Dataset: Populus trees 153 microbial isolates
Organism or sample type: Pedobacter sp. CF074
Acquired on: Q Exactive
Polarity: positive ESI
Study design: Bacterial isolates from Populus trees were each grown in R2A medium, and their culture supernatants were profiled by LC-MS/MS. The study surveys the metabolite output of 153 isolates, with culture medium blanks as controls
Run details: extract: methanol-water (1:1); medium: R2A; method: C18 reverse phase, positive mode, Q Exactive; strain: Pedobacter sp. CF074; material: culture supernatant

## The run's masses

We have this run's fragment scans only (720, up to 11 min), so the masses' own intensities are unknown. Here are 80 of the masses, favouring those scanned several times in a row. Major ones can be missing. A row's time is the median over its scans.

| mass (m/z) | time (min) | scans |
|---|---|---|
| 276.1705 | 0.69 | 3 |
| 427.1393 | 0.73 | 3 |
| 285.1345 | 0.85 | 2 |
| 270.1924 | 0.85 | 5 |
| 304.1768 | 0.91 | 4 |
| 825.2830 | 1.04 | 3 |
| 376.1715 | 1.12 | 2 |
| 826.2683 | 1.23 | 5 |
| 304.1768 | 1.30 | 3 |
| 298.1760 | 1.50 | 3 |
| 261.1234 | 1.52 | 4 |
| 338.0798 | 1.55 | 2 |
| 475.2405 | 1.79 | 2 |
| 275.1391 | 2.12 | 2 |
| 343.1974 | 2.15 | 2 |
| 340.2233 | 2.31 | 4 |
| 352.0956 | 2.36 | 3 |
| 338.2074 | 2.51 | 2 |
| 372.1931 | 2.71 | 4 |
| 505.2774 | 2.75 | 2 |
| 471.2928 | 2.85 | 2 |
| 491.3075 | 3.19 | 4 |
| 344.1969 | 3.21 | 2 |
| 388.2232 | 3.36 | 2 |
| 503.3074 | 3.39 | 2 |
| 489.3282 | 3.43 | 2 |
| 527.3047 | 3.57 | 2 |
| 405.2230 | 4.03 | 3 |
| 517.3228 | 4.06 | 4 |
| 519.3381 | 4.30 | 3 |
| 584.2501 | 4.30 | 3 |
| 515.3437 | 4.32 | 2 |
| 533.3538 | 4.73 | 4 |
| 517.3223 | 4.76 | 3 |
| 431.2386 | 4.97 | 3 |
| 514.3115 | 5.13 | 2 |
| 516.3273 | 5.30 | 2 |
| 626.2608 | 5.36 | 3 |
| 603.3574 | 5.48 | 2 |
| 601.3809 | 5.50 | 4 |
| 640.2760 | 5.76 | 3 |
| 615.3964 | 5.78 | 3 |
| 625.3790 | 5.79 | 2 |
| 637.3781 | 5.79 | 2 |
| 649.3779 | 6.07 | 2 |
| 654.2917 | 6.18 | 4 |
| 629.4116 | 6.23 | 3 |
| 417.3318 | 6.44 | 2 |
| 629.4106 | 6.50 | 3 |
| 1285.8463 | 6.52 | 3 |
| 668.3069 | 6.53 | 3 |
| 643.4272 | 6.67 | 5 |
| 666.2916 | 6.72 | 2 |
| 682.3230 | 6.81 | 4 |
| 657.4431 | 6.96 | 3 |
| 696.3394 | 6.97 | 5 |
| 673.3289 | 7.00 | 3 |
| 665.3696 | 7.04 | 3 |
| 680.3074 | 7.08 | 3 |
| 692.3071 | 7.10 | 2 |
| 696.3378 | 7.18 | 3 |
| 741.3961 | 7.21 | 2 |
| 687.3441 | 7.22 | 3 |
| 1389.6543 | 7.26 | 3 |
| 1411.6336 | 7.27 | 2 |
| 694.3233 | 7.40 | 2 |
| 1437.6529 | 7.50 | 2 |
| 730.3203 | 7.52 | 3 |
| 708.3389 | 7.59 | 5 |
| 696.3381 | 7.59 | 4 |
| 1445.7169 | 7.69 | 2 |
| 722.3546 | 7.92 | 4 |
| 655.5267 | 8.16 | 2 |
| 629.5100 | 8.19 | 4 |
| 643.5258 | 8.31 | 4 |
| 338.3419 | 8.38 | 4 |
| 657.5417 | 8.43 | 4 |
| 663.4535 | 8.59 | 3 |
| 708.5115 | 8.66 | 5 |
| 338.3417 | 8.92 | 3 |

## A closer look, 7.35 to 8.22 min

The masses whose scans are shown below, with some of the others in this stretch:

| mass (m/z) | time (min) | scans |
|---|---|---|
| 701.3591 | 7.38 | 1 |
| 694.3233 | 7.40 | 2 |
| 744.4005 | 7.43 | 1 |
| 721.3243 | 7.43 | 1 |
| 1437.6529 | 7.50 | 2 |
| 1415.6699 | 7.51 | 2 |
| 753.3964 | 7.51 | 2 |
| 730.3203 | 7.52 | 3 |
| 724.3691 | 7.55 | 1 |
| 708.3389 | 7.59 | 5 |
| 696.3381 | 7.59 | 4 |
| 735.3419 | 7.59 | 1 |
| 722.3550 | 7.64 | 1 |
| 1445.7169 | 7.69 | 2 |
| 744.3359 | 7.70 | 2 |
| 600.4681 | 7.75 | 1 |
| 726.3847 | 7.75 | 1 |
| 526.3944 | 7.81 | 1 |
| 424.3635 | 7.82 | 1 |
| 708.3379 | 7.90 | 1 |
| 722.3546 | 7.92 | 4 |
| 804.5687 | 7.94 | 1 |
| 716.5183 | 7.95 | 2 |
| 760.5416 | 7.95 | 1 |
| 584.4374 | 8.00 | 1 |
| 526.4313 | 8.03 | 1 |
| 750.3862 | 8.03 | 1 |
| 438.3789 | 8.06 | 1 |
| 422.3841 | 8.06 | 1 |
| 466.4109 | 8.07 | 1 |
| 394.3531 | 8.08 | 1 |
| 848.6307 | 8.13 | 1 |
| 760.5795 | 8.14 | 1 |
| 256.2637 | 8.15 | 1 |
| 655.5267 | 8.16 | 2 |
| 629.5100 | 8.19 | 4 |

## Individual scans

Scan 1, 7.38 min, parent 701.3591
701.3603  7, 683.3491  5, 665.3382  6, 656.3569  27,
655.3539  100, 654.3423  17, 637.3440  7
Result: Best formula C37H45FN8O5 as [M+H]+; not identified further.
Peak formulas, by exact mass:
  701.3603 = C37H46FN8O5+ precursor
  683.3491 = C37H44FN8O4+
  665.3382 = C37H42FN8O3+
  655.3539 = C36H44FN8O3+
  654.3423 = C36H44N7O5+
  637.3440 = C36H42FN8O2+

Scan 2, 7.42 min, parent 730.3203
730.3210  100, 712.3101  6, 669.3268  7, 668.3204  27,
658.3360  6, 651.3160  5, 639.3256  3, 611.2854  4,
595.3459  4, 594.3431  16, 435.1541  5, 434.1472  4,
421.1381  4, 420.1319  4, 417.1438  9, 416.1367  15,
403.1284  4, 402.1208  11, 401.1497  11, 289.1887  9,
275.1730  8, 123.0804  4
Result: Neutral losses: H2O to 712.3101. By mass alone: 123.0804 C8H11O+.

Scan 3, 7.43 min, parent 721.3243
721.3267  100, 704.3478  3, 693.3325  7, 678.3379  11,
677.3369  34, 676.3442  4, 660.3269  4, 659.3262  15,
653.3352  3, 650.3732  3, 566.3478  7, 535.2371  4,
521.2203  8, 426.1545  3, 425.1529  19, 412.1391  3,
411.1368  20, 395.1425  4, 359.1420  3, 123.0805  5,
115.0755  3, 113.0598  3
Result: By mass alone: 123.0805 C8H11O+, 115.0755 C6H11O2+, 113.0598 C6H9O2+.

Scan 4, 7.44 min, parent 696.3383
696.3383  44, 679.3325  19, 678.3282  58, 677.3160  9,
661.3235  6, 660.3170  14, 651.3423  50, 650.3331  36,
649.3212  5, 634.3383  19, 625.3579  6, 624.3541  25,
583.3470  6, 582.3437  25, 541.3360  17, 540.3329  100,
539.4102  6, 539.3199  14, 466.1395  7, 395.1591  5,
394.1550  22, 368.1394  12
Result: Best formula C37H44F3N5O5 as [M+H]+; not identified further.
Peak formulas, by exact mass:
  696.3383 = C37H45F3N5O5+ precursor
  678.3282 = C37H43F3N5O4+
  660.3170 = C37H41F3N5O3+
  651.3423 = C36H44F3N5O3+•
  650.3331 = C36H43F3N5O3+
  649.3212 = C36H43F2N4O5+
  624.3541 = C35H45F3N5O2+

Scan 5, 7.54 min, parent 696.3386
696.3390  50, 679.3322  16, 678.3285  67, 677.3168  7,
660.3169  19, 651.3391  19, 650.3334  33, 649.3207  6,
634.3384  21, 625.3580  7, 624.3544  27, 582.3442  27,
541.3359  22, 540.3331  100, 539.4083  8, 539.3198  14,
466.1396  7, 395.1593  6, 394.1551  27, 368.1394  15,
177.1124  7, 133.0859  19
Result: Formula only (level 4): C37H44F3N5O5, [M+H]+.
Peak formulas, by exact mass:
  696.3390 = C37H45F3N5O5+ precursor
  678.3285 = C37H43F3N5O4+
  660.3169 = C37H41F3N5O3+
  651.3391 = C36H44F3N5O3+•
  650.3334 = C36H43F3N5O3+
  649.3207 = C36H43F2N4O5+
  624.3544 = C35H45F3N5O2+

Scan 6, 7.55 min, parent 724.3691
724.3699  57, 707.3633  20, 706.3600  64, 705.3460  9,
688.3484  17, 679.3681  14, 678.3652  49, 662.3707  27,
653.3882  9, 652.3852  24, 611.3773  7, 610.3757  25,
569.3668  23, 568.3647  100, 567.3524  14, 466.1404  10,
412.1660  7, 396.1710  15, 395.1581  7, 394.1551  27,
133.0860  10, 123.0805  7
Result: Formula C42H50FN5O3S ([M+H]+), rings plus double bonds: 20. No structure assigned.
Peak formulas, by exact mass:
  724.3699 = C42H51FN5O3S+ precursor
  706.3600 = C42H49FN5O2S+
  688.3484 = C42H47FN5OS+
  678.3652 = C41H49FN5OS+
  662.3707 = C41H49FN5S+
  652.3852 = C40H51FN5S+
  610.3757 = C37H48N5O3+
  412.1660 = C25H22N3O3+
  123.0805 = C8H11O+

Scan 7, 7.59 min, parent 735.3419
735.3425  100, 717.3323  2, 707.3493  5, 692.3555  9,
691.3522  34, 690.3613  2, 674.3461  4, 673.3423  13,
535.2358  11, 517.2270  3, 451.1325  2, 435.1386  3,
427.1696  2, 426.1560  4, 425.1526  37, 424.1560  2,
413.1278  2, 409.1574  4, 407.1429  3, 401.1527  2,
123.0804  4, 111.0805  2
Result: Neutral losses: CO to 707.3493, CO2 to 691.3522. By mass alone: 123.0804 C8H11O+.

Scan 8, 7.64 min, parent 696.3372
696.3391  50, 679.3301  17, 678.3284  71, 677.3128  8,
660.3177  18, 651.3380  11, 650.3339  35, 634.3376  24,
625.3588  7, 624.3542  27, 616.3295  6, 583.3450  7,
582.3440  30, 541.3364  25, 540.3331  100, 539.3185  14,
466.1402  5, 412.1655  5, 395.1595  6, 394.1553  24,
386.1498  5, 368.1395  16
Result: Formula C37H44F3N5O5 ([M+H]+), rings plus double bonds: 17. No structure assigned.
Peak formulas, by exact mass:
  696.3391 = C37H45F3N5O5+ precursor
  678.3284 = C37H43F3N5O4+
  660.3177 = C37H41F3N5O3+
  650.3339 = C36H43F3N5O3+
  634.3376 = C36H43F3N5O2+
  624.3542 = C35H45F3N5O2+
  386.1498 = C23H20N3O3+

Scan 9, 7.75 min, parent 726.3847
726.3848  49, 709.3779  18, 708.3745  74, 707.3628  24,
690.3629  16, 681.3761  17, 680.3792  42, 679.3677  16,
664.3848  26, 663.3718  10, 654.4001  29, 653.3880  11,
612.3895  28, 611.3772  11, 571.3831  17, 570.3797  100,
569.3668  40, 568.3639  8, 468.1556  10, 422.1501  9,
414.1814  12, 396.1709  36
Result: Neutral losses: H2O to 708.3745, 2 H2O to 690.3629, CH2O2 to 680.3792.

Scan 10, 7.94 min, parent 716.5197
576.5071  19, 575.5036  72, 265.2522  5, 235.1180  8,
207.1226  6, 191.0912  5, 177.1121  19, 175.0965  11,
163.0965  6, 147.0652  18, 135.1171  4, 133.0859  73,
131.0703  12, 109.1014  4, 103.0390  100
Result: PE 34:2, C39H74NO8P, [M+H]+; phosphatidylethanolamine by its class-specific fragments.
Peak formulas, by exact mass:
  575.5036 = C37H67O4+
  265.2522 = C18H33O+
  207.1226 = C9H19O5+
  191.0912 = C8H15O5+
  175.0965 = C8H15O4+
  163.0965 = C7H15O4+
  147.0652 = C6H11O4+
  135.1171 = C10H15+
  131.0703 = C6H11O3+
  109.1014 = C8H13+
  103.0390 = C4H7O3+

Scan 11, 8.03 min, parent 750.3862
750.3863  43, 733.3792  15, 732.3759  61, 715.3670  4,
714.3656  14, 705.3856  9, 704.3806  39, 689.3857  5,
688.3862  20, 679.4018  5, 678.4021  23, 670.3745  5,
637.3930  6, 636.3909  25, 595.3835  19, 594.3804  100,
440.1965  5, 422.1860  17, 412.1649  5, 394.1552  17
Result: Neutral losses: H2O to 732.3759, 2 H2O to 714.3656, CH2O2 to 704.3806.

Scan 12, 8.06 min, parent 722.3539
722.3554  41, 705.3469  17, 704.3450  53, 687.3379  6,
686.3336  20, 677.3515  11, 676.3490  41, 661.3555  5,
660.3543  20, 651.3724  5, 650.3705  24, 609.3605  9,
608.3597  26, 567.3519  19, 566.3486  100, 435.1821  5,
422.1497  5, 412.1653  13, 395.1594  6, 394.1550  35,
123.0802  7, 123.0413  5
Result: Level 4: C39H46F3N5O5 | [M+H]+.
Peak formulas, by exact mass:
  722.3554 = C39H47F3N5O5+ precursor
  704.3450 = C39H45F3N5O4+
  686.3336 = C39H43F3N5O3+
  676.3490 = C38H45F3N5O3+
  650.3705 = C37H47F3N5O2+
  422.1497 = C26H20N3O3+
  412.1653 = C25H22N3O3+
  123.0802 = C8H11O+
  123.0413 = C5H6F3+

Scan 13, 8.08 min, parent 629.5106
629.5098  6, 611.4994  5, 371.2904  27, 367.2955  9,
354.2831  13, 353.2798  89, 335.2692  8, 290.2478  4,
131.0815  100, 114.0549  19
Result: Likely formula C35H68N2O7 ([M+H]+, ion C35H69N2O7+). Estimated probability 0.81.
Peak formulas, by exact mass:
  629.5098 = C35H69N2O7+ precursor
  611.4994 = C35H67N2O6+
  371.2904 = C20H39N2O4+
  367.2955 = C21H39N2O3+
  353.2798 = C20H37N2O3+
  335.2692 = C20H35N2O2+
  290.2478 = C19H32NO+
  131.0815 = C5H11N2O2+
  114.0549 = C5H8NO2+

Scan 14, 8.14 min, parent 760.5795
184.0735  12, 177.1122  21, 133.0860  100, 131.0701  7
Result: Tentatively CCCCCCCCCCCCCCOCCOCCOCCOCCOCCOCCOCCOCCOCCOCCOCCOCCO or a related isomer (C38H78O13, [M+NH4]+). Estimated probability 0.57.
Peak formulas, by exact mass:
  177.1122 = C8H17O4+
  133.0860 = C6H13O3+
  131.0701 = C6H11O3+

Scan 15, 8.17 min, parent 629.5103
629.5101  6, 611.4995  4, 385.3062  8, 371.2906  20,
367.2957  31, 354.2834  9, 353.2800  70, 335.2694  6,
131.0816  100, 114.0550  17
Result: Likely formula C35H68N2O7 ([M+H]+, ion C35H69N2O7+). Estimated probability 0.81.
Peak formulas, by exact mass:
  629.5101 = C35H69N2O7+ precursor
  611.4995 = C35H67N2O6+
  385.3062 = C21H41N2O4+
  371.2906 = C20H39N2O4+
  367.2957 = C21H39N2O3+
  353.2800 = C20H37N2O3+
  335.2694 = C20H35N2O2+
  131.0816 = C5H11N2O2+
  114.0550 = C5H8NO2+

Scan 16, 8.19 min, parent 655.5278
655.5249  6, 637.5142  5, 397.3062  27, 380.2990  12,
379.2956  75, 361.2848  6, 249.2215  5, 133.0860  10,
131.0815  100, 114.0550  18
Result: Likely formula C37H70N2O7 ([M+H]+, ion C37H71N2O7+). Estimated probability 0.96. Likely class: Carboxylic acids and derivatives.
Peak formulas, by exact mass:
  655.5249 = C37H71N2O7+ precursor
  637.5142 = C37H69N2O6+
  397.3062 = C22H41N2O4+
  379.2956 = C22H39N2O3+
  249.2215 = C17H29O+
  131.0815 = C5H11N2O2+
  114.0550 = C5H8NO2+

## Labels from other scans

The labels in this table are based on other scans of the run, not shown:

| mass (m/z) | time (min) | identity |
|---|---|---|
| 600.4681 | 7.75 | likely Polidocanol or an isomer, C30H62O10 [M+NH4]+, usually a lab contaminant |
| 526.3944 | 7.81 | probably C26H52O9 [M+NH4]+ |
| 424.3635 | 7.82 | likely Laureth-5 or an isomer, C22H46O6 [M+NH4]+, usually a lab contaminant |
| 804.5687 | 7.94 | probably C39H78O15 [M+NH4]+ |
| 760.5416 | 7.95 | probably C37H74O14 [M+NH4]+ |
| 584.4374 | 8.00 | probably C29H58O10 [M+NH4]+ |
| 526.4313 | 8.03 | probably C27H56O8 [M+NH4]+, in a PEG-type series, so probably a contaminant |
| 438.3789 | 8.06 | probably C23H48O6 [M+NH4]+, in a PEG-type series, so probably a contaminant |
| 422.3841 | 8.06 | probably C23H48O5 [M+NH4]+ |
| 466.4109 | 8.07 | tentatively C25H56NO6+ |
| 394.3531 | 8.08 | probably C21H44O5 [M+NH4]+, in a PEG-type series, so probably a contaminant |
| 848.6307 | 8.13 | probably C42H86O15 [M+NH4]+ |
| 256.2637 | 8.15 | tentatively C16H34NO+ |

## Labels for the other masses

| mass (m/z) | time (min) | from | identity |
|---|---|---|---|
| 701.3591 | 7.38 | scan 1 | probably C37H45FN8O5 [M+H]+ |
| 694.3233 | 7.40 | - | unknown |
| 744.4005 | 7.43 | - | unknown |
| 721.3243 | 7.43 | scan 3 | unknown |
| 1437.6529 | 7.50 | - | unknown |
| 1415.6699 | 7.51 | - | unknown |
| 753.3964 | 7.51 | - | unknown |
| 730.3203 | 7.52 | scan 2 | unknown |
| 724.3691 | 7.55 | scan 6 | probably C42H50FN5O3S [M+H]+ |
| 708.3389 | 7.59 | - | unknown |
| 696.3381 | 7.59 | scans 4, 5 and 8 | probably C37H44F3N5O5 [M+H]+ |
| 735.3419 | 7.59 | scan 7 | unknown |
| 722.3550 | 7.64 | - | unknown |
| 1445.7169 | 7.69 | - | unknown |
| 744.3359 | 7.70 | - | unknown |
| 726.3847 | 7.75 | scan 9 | unknown |
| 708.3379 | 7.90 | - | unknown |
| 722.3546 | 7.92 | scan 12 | probably C39H46F3N5O5 [M+H]+ |
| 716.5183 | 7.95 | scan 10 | PE 34:2, C39H74NO8P [M+H]+ |
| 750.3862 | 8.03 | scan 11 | unknown |
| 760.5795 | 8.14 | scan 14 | tentatively CCCCCCCCCCCCCCOCCOCCOCCOCCOCCOCCOCCOCCOCCOCCOCCOCCO or an isomer, C38H78O13 [M+NH4]+, usually a lab contaminant |
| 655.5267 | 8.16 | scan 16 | probably C37H70N2O7 [M+H]+ |
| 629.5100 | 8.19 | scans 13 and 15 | probably C35H68N2O7 [M+H]+ |